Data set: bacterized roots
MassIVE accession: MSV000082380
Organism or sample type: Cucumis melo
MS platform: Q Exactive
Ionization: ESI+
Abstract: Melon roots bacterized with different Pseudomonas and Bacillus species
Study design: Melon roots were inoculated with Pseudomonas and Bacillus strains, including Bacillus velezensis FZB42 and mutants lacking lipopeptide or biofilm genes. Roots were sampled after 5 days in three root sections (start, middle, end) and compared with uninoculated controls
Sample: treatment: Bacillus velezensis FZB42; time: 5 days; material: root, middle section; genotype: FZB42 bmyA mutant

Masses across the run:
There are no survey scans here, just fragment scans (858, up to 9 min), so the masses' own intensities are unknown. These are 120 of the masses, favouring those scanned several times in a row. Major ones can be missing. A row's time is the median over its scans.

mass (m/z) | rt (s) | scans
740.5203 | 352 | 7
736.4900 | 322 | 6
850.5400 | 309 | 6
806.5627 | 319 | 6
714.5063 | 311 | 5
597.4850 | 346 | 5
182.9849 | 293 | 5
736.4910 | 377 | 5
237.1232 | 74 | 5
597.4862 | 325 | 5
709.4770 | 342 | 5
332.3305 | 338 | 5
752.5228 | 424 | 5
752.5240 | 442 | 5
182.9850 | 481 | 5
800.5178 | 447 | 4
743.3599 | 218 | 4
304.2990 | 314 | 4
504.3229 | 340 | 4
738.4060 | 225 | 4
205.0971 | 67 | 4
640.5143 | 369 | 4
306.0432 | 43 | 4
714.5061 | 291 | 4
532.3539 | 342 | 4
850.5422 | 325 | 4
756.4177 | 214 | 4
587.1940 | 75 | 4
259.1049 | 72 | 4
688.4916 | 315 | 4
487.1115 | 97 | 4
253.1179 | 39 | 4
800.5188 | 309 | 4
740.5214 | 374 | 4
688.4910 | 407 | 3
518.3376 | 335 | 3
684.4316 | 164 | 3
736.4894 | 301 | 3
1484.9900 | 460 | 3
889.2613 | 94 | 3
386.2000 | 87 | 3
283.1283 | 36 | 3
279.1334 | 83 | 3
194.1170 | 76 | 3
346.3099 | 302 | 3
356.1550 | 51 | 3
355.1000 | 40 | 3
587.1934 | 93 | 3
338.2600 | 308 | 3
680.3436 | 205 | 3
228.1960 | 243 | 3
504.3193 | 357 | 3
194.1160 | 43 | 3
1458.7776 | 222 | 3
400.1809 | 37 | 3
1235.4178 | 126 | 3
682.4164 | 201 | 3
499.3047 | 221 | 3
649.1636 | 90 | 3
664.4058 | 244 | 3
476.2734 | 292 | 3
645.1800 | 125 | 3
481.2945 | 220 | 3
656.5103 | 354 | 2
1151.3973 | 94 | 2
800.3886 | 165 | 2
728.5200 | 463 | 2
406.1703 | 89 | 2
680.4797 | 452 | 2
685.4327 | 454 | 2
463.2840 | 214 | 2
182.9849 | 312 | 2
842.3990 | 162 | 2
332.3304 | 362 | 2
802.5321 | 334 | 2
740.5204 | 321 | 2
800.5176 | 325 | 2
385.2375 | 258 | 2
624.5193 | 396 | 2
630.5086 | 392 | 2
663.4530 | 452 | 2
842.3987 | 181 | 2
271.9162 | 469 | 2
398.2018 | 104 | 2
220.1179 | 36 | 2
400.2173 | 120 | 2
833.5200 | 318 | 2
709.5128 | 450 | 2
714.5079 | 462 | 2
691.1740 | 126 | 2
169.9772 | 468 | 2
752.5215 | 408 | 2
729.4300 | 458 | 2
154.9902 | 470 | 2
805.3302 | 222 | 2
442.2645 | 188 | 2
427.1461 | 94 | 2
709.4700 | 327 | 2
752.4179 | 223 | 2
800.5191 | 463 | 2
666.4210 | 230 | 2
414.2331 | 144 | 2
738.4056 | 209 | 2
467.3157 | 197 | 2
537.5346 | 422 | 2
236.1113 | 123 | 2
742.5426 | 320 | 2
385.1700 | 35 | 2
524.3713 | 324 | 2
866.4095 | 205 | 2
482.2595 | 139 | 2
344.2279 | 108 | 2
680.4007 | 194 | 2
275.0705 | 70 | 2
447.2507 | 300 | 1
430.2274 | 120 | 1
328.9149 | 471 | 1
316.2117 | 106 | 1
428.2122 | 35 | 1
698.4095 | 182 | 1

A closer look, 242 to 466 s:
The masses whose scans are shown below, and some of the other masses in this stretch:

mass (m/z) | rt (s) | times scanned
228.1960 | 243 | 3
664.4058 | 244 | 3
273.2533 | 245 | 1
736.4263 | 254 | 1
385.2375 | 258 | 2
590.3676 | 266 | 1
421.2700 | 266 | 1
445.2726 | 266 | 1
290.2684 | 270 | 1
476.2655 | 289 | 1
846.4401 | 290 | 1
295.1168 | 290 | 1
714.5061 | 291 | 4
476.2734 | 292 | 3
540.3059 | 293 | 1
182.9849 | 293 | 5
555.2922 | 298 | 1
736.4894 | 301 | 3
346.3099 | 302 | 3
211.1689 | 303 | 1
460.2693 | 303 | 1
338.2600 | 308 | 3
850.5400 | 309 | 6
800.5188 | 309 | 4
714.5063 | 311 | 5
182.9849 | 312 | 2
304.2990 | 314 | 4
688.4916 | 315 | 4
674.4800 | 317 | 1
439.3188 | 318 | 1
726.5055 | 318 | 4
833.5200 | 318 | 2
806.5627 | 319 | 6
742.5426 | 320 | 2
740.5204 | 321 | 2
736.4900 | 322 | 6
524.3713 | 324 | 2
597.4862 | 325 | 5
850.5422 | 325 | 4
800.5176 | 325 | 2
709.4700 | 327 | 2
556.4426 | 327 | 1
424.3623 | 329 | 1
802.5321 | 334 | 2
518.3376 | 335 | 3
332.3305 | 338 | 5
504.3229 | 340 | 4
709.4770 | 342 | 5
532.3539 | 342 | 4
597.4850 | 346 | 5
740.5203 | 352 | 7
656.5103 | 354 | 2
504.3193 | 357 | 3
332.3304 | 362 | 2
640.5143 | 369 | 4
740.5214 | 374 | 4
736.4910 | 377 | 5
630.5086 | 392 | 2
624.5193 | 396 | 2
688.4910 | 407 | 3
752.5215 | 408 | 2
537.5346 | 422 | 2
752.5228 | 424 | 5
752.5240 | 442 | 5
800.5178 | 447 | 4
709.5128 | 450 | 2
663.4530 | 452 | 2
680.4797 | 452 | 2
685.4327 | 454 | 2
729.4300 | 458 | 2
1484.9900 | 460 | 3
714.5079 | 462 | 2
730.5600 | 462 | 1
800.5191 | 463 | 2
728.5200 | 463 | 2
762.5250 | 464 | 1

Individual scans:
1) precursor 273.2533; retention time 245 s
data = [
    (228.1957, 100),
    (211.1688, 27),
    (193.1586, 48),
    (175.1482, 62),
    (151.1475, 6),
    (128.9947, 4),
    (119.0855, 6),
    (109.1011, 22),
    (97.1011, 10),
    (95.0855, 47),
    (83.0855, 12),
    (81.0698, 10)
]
Precursor loses C2H7N to 228.1957. By mass alone: 151.1475 C11H19+, 109.1011 C8H13+, 97.1011 C7H13+, 95.0855 C7H11+, 83.0855 C6H11+, 81.0698 C6H9+. Ranked ion formulas (unconfirmed): C15H33N2O2+ 0.16.

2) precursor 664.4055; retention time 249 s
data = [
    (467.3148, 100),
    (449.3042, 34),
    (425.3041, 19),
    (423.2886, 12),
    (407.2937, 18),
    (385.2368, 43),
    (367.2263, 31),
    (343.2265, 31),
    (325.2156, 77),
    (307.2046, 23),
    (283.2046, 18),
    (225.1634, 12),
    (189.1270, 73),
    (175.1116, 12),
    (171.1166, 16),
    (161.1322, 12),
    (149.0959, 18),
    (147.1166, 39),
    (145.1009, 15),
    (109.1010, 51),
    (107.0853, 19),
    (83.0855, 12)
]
Ion C36H58NO10+, likely [M+NH4]+ of C36H54O10; structure open. Class: Steroids and steroid derivatives.
Peak formulas, by exact mass:
  m/z 83.0855 C6H11+
  m/z 107.0853 C8H11+
  m/z 109.1010 C8H13+
  m/z 145.1009 C11H13+
  m/z 147.1166 C11H15+
  m/z 149.0959 C10H13O+
  m/z 161.1322 C12H17+
  m/z 171.1166 C13H15+
  m/z 175.1116 C12H15O+
  m/z 189.1270 C13H17O+
  m/z 225.1634 C17H21+
  m/z 283.2046 C20H27O+
  m/z 307.2046 C22H27O+
  m/z 325.2156 C22H29O2+
  m/z 343.2265 C22H31O3+
  m/z 367.2263 C24H31O3+
  m/z 385.2368 C24H33O4+
  m/z 407.2937 C28H39O2+
  m/z 423.2886 C28H39O3+
  m/z 425.3041 C28H41O3+
  m/z 467.3148 C30H43O4+
Ranked candidates for C36H54O10 [M+NH4]+:
  CC(C)=CC1CC(C)(O)C2C(CC3(C)C4CC=C5C(CC(OC6OC(CO)C(O)C(O)C6O)C(=O)C5(C)C)C4(C)C(=O)CC23C)O1 (in silico), p=0.12
  other, p=0.88

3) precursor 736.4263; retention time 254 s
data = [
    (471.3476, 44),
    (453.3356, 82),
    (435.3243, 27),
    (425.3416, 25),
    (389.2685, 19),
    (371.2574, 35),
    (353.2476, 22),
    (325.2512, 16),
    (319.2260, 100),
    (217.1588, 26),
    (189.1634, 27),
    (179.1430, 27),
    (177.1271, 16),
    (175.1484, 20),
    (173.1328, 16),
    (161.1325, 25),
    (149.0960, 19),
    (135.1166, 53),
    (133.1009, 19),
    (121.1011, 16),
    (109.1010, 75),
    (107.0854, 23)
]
Ion C39H62NO12+, likely [M+NH4]+ of C39H58O12; structure open.
Peak formulas, by exact mass:
  m/z 107.0854 C8H11+
  m/z 109.1010 C8H13+
  m/z 121.1011 C9H13+
  m/z 133.1009 C10H13+
  m/z 135.1166 C10H15+
  m/z 149.0960 C10H13O+
  m/z 161.1325 C12H17+
  m/z 173.1328 C13H17+
  m/z 175.1484 C13H19+
  m/z 177.1271 C12H17O+
  m/z 179.1430 C12H19O+
  m/z 189.1634 C14H21+
  m/z 217.1588 C15H21O+
  m/z 319.2260 C20H31O3+
  m/z 325.2512 C23H33O+
  m/z 353.2476 C24H33O2+
  m/z 371.2574 C24H35O3+
  m/z 389.2685 C24H37O4+
  m/z 425.3416 C29H45O2+
  m/z 435.3243 C30H43O2+
  m/z 453.3356 C30H45O3+
  m/z 471.3476 C30H47O4+

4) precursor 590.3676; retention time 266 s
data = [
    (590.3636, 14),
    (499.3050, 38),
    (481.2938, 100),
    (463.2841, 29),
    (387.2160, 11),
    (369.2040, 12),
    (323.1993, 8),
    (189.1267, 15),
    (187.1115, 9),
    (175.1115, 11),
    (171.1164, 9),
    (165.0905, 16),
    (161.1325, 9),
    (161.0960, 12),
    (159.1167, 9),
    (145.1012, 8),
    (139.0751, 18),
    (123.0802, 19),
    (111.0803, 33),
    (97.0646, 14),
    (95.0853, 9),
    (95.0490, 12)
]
[M+NH4]+ of C33H48O8; best candidate, uncertain: CCC(=O)OC(C)(C)C=CC(=O)C(C)(O)C1C(O)CC2(C)C3CC=C4C(CC(O)C(=O)C4(C)C)C3(C)C(=O)CC12C. Class: Steroids and steroid derivatives.
Peak formulas, by exact mass:
  m/z 95.0490 C6H7O+
  m/z 95.0853 C7H11+
  m/z 97.0646 C6H9O+
  m/z 111.0803 C7H11O+
  m/z 123.0802 C8H11O+
  m/z 139.0751 C8H11O2+
  m/z 145.1012 C11H13+
  m/z 159.1167 C12H15+
  m/z 161.0960 C11H13O+
  m/z 161.1325 C12H17+
  m/z 165.0905 C10H13O2+
  m/z 171.1164 C13H15+
  m/z 175.1115 C12H15O+
  m/z 187.1115 C13H15O+
  m/z 189.1267 C13H17O+
  m/z 323.1993 C22H27O2+
  m/z 369.2040 C23H29O4+
  m/z 387.2160 C23H31O5+
  m/z 463.2841 C30H39O4+
  m/z 481.2938 C30H41O5+
  m/z 499.3050 C30H43O6+ loss of C3H9NO2
  m/z 590.3636 precursor
Ranked candidates for C33H48O8 [M+NH4]+:
  CCC(=O)OC(C)(C)C=CC(=O)C(C)(O)C1C(O)CC2(C)C3CC=C4C(CC(O)C(=O)C4(C)C)C3(C)C(=O)CC12C, p=0.62
  other, p=0.38

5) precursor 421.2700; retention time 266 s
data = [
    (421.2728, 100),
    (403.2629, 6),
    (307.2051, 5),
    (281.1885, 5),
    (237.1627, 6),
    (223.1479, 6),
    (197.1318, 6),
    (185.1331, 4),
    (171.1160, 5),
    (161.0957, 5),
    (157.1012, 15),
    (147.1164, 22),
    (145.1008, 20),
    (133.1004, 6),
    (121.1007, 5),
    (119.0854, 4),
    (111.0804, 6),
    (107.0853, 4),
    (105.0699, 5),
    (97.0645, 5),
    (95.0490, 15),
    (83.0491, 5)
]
By mass alone: 171.1160 C13H15+, 157.1012 C12H13+, 147.1164 C11H15+, 145.1008 C11H13+, 133.1004 C10H13+, 121.1007 C9H13+, 119.0854 C9H11+, 111.0804 C7H11O+, 107.0853 C8H11+, 105.0699 C8H9+, 97.0645 C6H9O+, 95.0490 C6H7O+, 83.0491 C5H7O+.

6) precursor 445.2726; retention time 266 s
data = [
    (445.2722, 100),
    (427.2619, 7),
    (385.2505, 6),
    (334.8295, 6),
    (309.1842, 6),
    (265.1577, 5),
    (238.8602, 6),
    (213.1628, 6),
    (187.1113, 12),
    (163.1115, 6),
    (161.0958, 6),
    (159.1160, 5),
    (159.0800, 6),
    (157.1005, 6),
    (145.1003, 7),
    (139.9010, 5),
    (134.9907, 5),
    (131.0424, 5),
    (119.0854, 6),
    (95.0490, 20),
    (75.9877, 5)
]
Best ion formula, uncertain: C30H37O3+. A better scan would help confirm this.
Peak formulas, by exact mass:
  m/z 95.0490 C6H7O+
  m/z 119.0854 C9H11+
  m/z 145.1003 C11H13+
  m/z 157.1005 C12H13+
  m/z 159.0800 C11H11O+
  m/z 159.1160 C12H15+
  m/z 161.0958 C11H13O+
  m/z 163.1115 C11H15O+
  m/z 187.1113 C13H15O+
  m/z 213.1628 C16H21+
  m/z 265.1577 C19H21O+
  m/z 309.1842 C21H25O2+
  m/z 385.2505 C28H33O+ loss of C2H4O2
  m/z 427.2619 C30H35O2+ loss of H2O
  m/z 445.2722 precursor

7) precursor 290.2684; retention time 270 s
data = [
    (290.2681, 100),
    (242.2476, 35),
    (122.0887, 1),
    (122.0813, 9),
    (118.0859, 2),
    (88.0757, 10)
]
The ion is C16H36NO3+.
Peak formulas, by exact mass:
  m/z 88.0757 C4H10NO+
  m/z 118.0859 C5H12NO2+
  m/z 122.0813 C4H12NO3+
  m/z 242.2476 C15H32NO+ loss of CH4O2
  m/z 290.2681 precursor
Ranked candidates for C16H32O3 [M+NH4]+:
  16-hydroxypalmitic acid, O=C(O)CCCCCCCCCCCCCCCO, p=0.27
  other, p=0.73

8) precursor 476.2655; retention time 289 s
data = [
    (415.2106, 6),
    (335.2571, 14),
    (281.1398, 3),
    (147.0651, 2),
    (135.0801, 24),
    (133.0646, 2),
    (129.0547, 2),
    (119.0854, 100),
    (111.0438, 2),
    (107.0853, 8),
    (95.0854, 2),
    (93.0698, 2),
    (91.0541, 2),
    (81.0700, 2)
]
By mass alone: 135.0801 C9H11O+, 119.0854 C9H11+, 107.0853 C8H11+. Ranked ion formulas (unconfirmed): C26H38NO7+ 0.21.

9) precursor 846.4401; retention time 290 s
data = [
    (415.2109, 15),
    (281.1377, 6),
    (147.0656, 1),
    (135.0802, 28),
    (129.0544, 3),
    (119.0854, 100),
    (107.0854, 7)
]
By mass alone: 135.0802 C9H11O+, 119.0854 C9H11+, 107.0854 C8H11+.

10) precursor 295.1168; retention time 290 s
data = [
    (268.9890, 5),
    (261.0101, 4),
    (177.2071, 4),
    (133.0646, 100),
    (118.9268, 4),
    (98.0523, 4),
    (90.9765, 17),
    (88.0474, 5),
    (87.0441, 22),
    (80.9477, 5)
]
Best ion formula, uncertain: C15H19O6+.
Peak formulas, by exact mass:
  m/z 87.0441 C4H7O2+
  m/z 133.0646 C9H9O+

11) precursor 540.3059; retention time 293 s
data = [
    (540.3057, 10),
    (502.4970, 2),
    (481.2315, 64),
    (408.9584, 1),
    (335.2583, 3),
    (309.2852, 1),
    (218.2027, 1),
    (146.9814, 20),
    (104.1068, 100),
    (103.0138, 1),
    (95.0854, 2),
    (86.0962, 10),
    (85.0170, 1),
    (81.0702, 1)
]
Ion C26H48NNaO7P+, likely [M+Na]+ of C26H48NO7P; structure open.
Peak formulas, by exact mass:
  m/z 86.0962 C5H12N+
  m/z 104.1068 C5H14NO+
  m/z 146.9814 C2H5NaO4P+
  m/z 481.2315 C23H39NaO7P+ loss of C3H9N
  m/z 540.3057 precursor

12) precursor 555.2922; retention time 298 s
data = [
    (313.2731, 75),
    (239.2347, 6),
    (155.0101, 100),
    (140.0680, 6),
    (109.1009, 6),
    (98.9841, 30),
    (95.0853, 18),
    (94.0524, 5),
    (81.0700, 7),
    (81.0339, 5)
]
Likely the lipid LPI 16:0 (C25H49O12P, [M+H-H2O]+).
Peak formulas, by exact mass:
  m/z 81.0339 C5H5O+
  m/z 81.0700 C6H9+
  m/z 95.0853 C7H11+
  m/z 98.9841 H4O4P+
  m/z 109.1009 C8H13+
  m/z 155.0101 C3H8O5P+
  m/z 313.2731 C19H37O3+

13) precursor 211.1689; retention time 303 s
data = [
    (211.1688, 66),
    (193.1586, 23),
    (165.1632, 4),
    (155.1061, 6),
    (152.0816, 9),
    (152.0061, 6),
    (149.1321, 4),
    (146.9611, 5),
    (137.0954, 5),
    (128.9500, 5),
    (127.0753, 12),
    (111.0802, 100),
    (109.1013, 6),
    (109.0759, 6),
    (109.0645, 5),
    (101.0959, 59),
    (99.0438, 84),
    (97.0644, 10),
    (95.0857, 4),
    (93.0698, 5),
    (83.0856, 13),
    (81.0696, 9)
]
The ion is C13H23O2+.
Peak formulas, by exact mass:
  m/z 81.0696 C6H9+
  m/z 83.0856 C6H11+
  m/z 93.0698 C7H9+
  m/z 97.0644 C6H9O+
  m/z 99.0438 C5H7O2+
  m/z 101.0959 C6H13O+
  m/z 109.0645 C7H9O+
  m/z 109.1013 C8H13+
  m/z 111.0802 C7H11O+
  m/z 127.0753 C7H11O2+ loss of C6H12
  m/z 137.0954 C9H13O+ loss of C4H10O
  m/z 155.1061 C9H15O2+ loss of C4H8
  m/z 193.1586 C13H21O+ loss of H2O
  m/z 211.1688 precursor

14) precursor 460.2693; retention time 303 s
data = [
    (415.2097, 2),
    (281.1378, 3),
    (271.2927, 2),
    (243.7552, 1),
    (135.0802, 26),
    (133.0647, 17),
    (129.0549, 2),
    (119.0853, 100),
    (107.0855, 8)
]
Ion C26H38NO6+, likely [M+NH4]+ of C26H34O6; structure open. A better scan would help confirm this.
Peak formulas, by exact mass:
  m/z 107.0855 C8H11+
  m/z 119.0853 C9H11+
  m/z 133.0647 C9H9O+
  m/z 135.0802 C9H11O+

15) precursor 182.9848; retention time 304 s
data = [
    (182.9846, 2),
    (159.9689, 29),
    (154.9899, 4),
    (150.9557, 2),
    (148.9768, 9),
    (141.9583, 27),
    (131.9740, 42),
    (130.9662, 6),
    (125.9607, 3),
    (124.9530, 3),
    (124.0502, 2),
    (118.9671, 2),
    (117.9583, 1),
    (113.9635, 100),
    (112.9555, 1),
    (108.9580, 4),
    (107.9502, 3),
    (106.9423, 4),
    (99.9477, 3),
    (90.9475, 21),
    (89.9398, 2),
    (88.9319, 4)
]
Probably not a sample metabolite as such: iron adduct ion, FeC5H7N2O2+.

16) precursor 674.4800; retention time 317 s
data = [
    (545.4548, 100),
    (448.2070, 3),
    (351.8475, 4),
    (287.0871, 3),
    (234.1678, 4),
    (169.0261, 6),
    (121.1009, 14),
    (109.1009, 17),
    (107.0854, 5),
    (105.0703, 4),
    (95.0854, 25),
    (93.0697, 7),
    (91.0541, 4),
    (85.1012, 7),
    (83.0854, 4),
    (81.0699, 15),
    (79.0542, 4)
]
By mass alone: 121.1009 C9H13+, 109.1009 C8H13+, 107.0854 C8H11+, 95.0854 C7H11+, 93.0697 C7H9+, 85.1012 C6H13+, 81.0699 C6H9+.

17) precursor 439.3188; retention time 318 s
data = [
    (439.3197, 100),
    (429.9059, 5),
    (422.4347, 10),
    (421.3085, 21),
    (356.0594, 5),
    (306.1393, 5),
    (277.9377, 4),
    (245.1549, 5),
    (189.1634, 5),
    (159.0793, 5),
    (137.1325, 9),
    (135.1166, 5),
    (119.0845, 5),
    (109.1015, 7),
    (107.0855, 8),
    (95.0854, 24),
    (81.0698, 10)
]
The ion is C29H43O3+. A better scan would help confirm this.
Peak formulas, by exact mass:
  m/z 81.0698 C6H9+
  m/z 95.0854 C7H11+
  m/z 107.0855 C8H11+
  m/z 109.1015 C8H13+
  m/z 119.0845 C9H11+
  m/z 135.1166 C10H15+
  m/z 137.1325 C10H17+
  m/z 159.0793 C11H11O+
  m/z 189.1634 C14H21+
  m/z 421.3085 C29H41O2+ loss of H2O
  m/z 439.3197 precursor

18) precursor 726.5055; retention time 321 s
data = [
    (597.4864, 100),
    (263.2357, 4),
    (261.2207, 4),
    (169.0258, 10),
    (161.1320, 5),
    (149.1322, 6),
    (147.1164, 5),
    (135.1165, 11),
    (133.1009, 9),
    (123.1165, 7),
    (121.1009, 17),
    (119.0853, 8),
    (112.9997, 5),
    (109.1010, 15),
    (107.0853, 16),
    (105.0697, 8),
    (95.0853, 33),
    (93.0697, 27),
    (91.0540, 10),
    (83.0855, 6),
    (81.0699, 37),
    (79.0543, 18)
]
Tentatively CCC=CCC=CCC=CCCCCCCCC(=O)OC(COC(=O)CCCCCCCC=CCC=CCCCCC)COP(=O)(O)OC or a related isomer (C40H69O8P, [M+NH4]+). Class: Glycerophospholipids.
Peak formulas, by exact mass:
  m/z 79.0543 C6H7+
  m/z 81.0699 C6H9+
  m/z 83.0855 C6H11+
  m/z 91.0540 C7H7+
  m/z 93.0697 C7H9+
  m/z 95.0853 C7H11+
  m/z 105.0697 C8H9+
  m/z 107.0853 C8H11+
  m/z 109.1010 C8H13+
  m/z 112.9997 CH6O4P+
  m/z 119.0853 C9H11+
  m/z 121.1009 C9H13+
  m/z 123.1165 C9H15+
  m/z 133.1009 C10H13+
  m/z 135.1165 C10H15+
  m/z 147.1164 C11H15+
  m/z 149.1322 C11H17+
  m/z 161.1320 C12H17+
  m/z 169.0258 C4H10O5P+
  m/z 261.2207 C18H29O+
  m/z 263.2357 C18H31O+

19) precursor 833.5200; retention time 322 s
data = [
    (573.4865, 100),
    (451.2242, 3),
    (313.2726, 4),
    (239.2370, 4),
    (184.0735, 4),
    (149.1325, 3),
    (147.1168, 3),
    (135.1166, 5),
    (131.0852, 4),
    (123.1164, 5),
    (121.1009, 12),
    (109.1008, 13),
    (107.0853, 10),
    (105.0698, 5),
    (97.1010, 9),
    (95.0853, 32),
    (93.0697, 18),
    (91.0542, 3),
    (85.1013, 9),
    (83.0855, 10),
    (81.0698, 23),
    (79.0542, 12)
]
A weak lead: PI 34:3, C43H77O13P, [M+H]+.
Peak formulas, by exact mass:
  m/z 79.0542 C6H7+
  m/z 81.0698 C6H9+
  m/z 83.0855 C6H11+
  m/z 85.1013 C6H13+
  m/z 93.0697 C7H9+
  m/z 95.0853 C7H11+
  m/z 97.1010 C7H13+
  m/z 105.0698 C8H9+
  m/z 107.0853 C8H11+
  m/z 109.1008 C8H13+
  m/z 121.1009 C9H13+
  m/z 123.1164 C9H15+
  m/z 131.0852 C10H11+
  m/z 135.1166 C10H15+
  m/z 239.2370 C16H31O+
  m/z 573.4865 C37H65O4+

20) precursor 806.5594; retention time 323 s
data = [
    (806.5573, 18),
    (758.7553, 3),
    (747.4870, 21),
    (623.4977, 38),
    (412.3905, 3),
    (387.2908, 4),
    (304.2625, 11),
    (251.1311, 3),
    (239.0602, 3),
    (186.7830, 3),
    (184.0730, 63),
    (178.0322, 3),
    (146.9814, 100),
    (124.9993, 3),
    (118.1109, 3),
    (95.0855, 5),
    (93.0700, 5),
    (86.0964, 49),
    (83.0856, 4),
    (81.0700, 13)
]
Best ion formula, uncertain: C46H79NO8P+. The selected precursor is its M+2 isotope peak.

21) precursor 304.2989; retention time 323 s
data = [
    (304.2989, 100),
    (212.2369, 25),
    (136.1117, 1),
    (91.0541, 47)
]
Ion C21H38N+, likely [M]+ of C21H38N; structure open. Class: Benzene and substituted derivatives.
Peak formulas, by exact mass:
  m/z 91.0541 C7H7+
  m/z 212.2369 C14H30N+ loss of C7H8
  m/z 304.2989 precursor

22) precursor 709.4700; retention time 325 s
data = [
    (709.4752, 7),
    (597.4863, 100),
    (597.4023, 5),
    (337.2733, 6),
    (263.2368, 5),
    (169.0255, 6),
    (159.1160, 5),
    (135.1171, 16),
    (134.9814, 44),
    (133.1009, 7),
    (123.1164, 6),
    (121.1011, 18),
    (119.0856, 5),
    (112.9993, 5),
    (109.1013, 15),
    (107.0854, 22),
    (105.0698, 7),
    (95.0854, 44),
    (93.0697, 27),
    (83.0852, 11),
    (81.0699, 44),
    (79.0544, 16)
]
By mass alone: 159.1160 C12H15+, 135.1171 C10H15+, 133.1009 C10H13+, 123.1164 C9H15+, 121.1011 C9H13+, 119.0856 C9H11+, 109.1013 C8H13+, 107.0854 C8H11+, 105.0698 C8H9+, 95.0854 C7H11+, 93.0697 C7H9+, 83.0852 C6H11+, 81.0699 C6H9+, 79.0544 C6H7+.

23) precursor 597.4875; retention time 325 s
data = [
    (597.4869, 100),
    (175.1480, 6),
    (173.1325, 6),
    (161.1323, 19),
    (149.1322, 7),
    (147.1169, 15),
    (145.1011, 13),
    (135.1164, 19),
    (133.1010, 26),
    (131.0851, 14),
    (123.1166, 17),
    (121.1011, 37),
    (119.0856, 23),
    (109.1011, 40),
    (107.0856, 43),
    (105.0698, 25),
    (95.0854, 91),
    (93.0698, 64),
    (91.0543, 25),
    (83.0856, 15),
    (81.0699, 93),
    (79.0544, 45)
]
Best ion formula, uncertain: C39H65O4+.
Peak formulas, by exact mass:
  m/z 79.0544 C6H7+
  m/z 81.0699 C6H9+
  m/z 83.0856 C6H11+
  m/z 91.0543 C7H7+
  m/z 93.0698 C7H9+
  m/z 95.0854 C7H11+
  m/z 105.0698 C8H9+
  m/z 107.0856 C8H11+
  m/z 109.1011 C8H13+
  m/z 119.0856 C9H11+
  m/z 121.1011 C9H13+
  m/z 123.1166 C9H15+
  m/z 131.0851 C10H11+
  m/z 133.1010 C10H13+
  m/z 135.1164 C10H15+
  m/z 145.1011 C11H13+
  m/z 147.1169 C11H15+
  m/z 149.1322 C11H17+
  m/z 161.1323 C12H17+
  m/z 173.1325 C13H17+
  m/z 175.1480 C13H19+
  m/z 597.4869 precursor

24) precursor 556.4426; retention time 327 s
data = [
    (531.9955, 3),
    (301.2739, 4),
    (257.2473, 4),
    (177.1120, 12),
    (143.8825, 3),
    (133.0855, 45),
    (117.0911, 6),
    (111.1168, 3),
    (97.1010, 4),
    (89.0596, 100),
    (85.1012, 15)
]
Tentatively Octaethylene glycol monododecyl ether, CCCCCCCCCCCCOCCOCCOCCOCCOCCOCCOCCOCCO or a related isomer (C28H58O9, [M+NH4]+). Class: Organooxygen compounds.
Peak formulas, by exact mass:
  m/z 85.1012 C6H13+
  m/z 89.0596 C4H9O2+
  m/z 97.1010 C7H13+
  m/z 117.0911 C6H13O2+
  m/z 133.0855 C6H13O3+
  m/z 177.1120 C8H17O4+
  m/z 301.2739 C18H37O3+

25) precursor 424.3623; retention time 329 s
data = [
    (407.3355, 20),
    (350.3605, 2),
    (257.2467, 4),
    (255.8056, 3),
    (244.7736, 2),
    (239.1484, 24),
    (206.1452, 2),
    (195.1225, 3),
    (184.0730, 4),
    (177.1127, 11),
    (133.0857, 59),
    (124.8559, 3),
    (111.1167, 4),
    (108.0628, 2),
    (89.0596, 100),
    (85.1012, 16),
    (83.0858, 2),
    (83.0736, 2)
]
Likely Laureth-5, CCCCCCCCCCCCOCCOCCOCCOCCOCCO or a close isomer (C22H46O6, [M+NH4]+). Class: Organooxygen compounds.
Peak formulas, by exact mass:
  m/z 85.1012 C6H13+
  m/z 239.1484 C10H23O6+
  m/z 407.3355 C22H47O6+ loss of NH3

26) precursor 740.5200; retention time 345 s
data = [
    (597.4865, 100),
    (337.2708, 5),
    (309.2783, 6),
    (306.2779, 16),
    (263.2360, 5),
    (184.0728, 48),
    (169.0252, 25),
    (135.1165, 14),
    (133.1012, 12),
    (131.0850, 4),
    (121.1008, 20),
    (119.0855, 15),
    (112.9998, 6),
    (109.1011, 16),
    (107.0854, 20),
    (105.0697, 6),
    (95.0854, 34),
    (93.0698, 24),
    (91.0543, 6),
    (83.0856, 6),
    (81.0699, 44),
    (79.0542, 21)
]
Ion C41H75NO8P+, likely [M+H]+ of C41H74NO8P; structure open. Class: Glycerophospholipids.
Peak formulas, by exact mass:
  m/z 79.0542 C6H7+
  m/z 81.0699 C6H9+
  m/z 83.0856 C6H11+
  m/z 91.0543 C7H7+
  m/z 93.0698 C7H9+
  m/z 95.0854 C7H11+
  m/z 105.0697 C8H9+
  m/z 107.0854 C8H11+
  m/z 109.1011 C8H13+
  m/z 112.9998 CH6O4P+
  m/z 119.0855 C9H11+
  m/z 121.1008 C9H13+
  m/z 131.0850 C10H11+
  m/z 133.1012 C10H13+
  m/z 135.1165 C10H15+
  m/z 169.0252 C4H10O5P+
  m/z 184.0728 C5H15NO4P+
  m/z 263.2360 C18H31O+
  m/z 306.2779 C20H36NO+
  m/z 309.2783 C20H37O2+

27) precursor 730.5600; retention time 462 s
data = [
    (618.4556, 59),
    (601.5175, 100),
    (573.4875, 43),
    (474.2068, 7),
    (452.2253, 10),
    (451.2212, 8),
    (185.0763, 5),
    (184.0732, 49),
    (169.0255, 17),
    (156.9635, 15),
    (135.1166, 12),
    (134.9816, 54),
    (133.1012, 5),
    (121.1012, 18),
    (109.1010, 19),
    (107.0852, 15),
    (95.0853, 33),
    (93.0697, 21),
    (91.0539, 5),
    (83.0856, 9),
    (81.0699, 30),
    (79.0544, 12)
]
Precursor loses C5H7NO3 to 601.5175. By mass alone: 135.1166 C10H15+, 121.1012 C9H13+, 109.1010 C8H13+, 107.0852 C8H11+, 95.0853 C7H11+, 93.0697 C7H9+, 91.0539 C7H7+, 83.0856 C6H11+, 81.0699 C6H9+, 79.0544 C6H7+.

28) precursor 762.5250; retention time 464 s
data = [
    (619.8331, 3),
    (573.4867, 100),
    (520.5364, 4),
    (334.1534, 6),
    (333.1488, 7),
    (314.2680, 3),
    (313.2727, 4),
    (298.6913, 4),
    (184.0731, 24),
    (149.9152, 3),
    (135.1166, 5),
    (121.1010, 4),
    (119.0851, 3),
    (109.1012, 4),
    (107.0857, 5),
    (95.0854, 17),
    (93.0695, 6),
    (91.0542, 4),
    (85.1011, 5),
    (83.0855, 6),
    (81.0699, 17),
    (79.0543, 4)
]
The ion is C40H77NO10P+. Class: Glycerophospholipids.
Peak formulas, by exact mass:
  m/z 81.0699 C6H9+
  m/z 83.0855 C6H11+
  m/z 85.1011 C6H13+
  m/z 91.0542 C7H7+
  m/z 93.0695 C7H9+
  m/z 95.0854 C7H11+
  m/z 107.0857 C8H11+
  m/z 109.1012 C8H13+
  m/z 121.1010 C9H13+
  m/z 135.1166 C10H15+
  m/z 184.0731 C5H15NO4P+
  m/z 313.2727 C19H37O3+
  m/z 333.1488 C22H21O3+
  m/z 573.4867 C37H65O4+

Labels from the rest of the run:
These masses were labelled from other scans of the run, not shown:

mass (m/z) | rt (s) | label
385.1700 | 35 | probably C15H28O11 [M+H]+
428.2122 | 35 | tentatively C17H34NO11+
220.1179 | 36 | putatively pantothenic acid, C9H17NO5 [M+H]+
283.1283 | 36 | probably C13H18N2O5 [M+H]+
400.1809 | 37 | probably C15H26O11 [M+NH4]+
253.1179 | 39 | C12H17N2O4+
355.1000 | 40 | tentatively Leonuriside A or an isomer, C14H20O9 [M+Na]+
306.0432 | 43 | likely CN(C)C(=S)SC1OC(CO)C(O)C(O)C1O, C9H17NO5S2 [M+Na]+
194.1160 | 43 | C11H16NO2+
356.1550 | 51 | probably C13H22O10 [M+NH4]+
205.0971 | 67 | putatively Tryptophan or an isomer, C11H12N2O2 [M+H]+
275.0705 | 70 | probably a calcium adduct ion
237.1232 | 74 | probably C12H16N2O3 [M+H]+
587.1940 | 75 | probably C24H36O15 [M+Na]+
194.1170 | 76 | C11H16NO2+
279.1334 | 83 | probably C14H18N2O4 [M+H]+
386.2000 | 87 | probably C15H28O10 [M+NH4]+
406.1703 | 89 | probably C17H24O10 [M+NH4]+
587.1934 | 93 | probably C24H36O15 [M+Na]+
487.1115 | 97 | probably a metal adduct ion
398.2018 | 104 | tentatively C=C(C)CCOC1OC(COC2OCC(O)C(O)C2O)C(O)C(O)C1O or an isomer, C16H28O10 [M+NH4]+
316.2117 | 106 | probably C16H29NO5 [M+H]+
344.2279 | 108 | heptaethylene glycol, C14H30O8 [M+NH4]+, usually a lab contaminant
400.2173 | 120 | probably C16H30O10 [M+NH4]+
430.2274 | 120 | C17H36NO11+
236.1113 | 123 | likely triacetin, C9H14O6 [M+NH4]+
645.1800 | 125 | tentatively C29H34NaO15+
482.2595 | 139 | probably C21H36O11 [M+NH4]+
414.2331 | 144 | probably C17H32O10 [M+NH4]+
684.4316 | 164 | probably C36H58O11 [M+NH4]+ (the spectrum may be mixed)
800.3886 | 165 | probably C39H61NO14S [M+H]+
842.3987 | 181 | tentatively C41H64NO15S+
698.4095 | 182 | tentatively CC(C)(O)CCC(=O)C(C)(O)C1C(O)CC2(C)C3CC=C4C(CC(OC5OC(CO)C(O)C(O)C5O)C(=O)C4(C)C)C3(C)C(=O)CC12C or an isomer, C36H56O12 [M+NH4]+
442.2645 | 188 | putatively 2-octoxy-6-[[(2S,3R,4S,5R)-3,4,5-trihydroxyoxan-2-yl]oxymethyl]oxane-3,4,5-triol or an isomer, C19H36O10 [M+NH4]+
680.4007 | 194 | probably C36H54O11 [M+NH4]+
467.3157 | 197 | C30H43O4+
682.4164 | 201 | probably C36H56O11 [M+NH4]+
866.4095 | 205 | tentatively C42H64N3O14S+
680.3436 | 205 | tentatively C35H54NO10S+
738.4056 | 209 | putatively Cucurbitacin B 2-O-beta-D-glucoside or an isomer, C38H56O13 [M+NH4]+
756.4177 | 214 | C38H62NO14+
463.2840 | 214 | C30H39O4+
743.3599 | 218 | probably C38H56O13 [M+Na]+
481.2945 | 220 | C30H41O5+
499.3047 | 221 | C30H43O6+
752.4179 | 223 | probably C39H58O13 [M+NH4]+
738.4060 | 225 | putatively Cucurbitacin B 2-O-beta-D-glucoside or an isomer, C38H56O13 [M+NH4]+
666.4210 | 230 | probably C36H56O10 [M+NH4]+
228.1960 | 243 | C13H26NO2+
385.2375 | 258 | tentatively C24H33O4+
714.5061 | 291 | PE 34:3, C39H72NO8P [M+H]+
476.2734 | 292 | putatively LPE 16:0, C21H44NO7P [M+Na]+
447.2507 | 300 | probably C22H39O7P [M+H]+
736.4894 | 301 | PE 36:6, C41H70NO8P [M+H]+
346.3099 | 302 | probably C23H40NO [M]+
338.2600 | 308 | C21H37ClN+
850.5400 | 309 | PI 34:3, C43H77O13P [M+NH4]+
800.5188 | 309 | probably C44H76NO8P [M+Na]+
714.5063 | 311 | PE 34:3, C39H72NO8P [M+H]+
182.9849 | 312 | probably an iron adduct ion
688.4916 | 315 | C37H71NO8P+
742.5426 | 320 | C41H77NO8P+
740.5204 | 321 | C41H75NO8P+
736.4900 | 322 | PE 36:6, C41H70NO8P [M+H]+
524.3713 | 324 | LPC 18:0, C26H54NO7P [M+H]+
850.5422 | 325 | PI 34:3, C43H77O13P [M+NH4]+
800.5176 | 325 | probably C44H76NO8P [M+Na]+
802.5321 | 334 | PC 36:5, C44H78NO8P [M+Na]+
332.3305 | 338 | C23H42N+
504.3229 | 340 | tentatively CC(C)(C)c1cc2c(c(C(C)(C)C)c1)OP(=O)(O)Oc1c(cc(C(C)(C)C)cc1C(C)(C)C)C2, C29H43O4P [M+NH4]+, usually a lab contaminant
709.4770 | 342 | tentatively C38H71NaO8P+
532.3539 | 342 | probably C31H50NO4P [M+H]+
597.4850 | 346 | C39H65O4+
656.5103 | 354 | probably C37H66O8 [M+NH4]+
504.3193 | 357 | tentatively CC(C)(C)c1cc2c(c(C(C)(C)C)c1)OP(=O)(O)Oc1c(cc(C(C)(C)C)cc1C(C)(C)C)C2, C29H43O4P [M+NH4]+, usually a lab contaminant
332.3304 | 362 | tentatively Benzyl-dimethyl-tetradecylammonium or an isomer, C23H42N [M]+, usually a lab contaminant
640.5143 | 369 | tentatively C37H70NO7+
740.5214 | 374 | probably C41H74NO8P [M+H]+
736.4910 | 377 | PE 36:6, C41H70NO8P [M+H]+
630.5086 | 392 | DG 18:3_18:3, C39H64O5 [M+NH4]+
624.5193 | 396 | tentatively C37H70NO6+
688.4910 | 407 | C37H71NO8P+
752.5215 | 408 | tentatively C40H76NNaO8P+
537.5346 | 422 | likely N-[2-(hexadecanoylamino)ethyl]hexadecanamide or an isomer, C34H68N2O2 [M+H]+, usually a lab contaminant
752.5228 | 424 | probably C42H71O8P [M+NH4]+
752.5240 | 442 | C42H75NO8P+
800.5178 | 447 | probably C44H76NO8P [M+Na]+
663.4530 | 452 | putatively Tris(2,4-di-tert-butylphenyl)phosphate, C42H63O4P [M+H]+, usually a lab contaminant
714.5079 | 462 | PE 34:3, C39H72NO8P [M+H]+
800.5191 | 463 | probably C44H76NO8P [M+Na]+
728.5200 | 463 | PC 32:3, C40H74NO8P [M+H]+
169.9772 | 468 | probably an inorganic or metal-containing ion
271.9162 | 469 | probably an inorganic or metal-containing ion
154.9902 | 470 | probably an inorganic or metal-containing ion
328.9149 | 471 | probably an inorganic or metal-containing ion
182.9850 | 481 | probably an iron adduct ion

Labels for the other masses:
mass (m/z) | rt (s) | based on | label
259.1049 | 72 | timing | probably [M+Na]+ of the molecule that gives 237.1232 (C12H16N2O3)
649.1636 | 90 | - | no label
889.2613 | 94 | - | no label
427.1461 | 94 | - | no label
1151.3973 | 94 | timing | probably [2M+Na]+ of the molecule that gives 587.1934 (C24H36O15)
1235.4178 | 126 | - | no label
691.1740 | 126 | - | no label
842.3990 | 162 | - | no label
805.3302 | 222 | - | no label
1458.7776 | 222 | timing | probably [2M+NH4]+ of the molecule that gives 738.4060 (putatively Cucurbitacin B 2-O-beta-D-glucoside or an isomer)
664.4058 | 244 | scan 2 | probably C36H54O10 [M+NH4]+
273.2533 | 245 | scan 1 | no label
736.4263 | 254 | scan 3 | probably C39H58O12 [M+NH4]+
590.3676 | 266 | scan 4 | tentatively CCC(=O)OC(C)(C)C=CC(=O)C(C)(O)C1C(O)CC2(C)C3CC=C4C(CC(O)C(=O)C4(C)C)C3(C)C(=O)CC12C, C33H48O8 [M+NH4]+
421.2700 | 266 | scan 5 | no label
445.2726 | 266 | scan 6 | tentatively C30H37O3+
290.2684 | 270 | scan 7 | C16H36NO3+
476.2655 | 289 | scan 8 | no label
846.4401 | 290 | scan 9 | no label
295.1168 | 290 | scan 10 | tentatively C15H19O6+
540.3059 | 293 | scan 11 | probably C26H48NO7P [M+Na]+
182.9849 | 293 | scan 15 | probably an iron adduct ion
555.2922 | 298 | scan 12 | likely LPI 16:0, C25H49O12P [M+H-H2O]+
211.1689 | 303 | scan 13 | C13H23O2+
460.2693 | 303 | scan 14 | probably C26H34O6 [M+NH4]+
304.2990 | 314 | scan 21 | probably C21H38N [M]+
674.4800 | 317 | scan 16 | no label
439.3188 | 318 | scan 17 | probably C29H43O3+
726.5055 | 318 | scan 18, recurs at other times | tentatively CCC=CCC=CCC=CCCCCCCCC(=O)OC(COC(=O)CCCCCCCC=CCC=CCCCCC)COP(=O)(O)OC or an isomer, C40H69O8P [M+NH4]+ (perhaps background, or a peak's tail)
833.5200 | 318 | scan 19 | tentatively PI 34:3, C43H77O13P [M+H]+
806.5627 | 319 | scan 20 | perhaps an isotope peak of C46H79NO8P+
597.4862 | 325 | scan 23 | tentatively C39H65O4+
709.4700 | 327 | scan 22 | no label
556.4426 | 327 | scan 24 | tentatively Octaethylene glycol monododecyl ether or an isomer, C28H58O9 [M+NH4]+, usually a lab contaminant
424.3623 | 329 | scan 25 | likely Laureth-5 or an isomer, C22H46O6 [M+NH4]+, usually a lab contaminant
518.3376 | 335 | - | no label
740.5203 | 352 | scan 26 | probably C41H74NO8P [M+H]+
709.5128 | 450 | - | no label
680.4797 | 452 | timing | probably [M+NH4]+ of the molecule that gives 663.4530 (putatively Tris(2,4-di-tert-butylphenyl)phosphate), usually a lab contaminant
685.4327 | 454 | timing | probably [M+Na]+ of the molecule that gives 663.4530 (putatively Tris(2,4-di-tert-butylphenyl)phosphate), usually a lab contaminant
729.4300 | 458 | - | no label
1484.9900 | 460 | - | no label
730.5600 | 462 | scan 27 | no label
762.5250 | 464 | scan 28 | C40H77NO10P+

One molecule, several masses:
- At 74 s, 2 masses probably come from one molecule, C12H16N2O3: 237.1232 [M+H]+ and 259.1049 [M+Na]+.
- At 93 s, 2 masses probably come from one molecule, C24H36O15: 587.1934 [M+Na]+ and 1151.3973 [2M+Na]+.
- At 225 s, 2 masses probably come from one molecule, putatively Cucurbitacin B 2-O-beta-D-glucoside or an isomer (C38H56O13): 738.4060 [M+NH4]+ and 1458.7776 [2M+NH4]+.
- At 452 s, 3 masses probably come from one molecule, putatively Tris(2,4-di-tert-butylphenyl)phosphate (C42H63O4P), usually a lab contaminant: 663.4530 [M+H]+, 685.4327 [M+Na]+ and 680.4797 [M+NH4]+.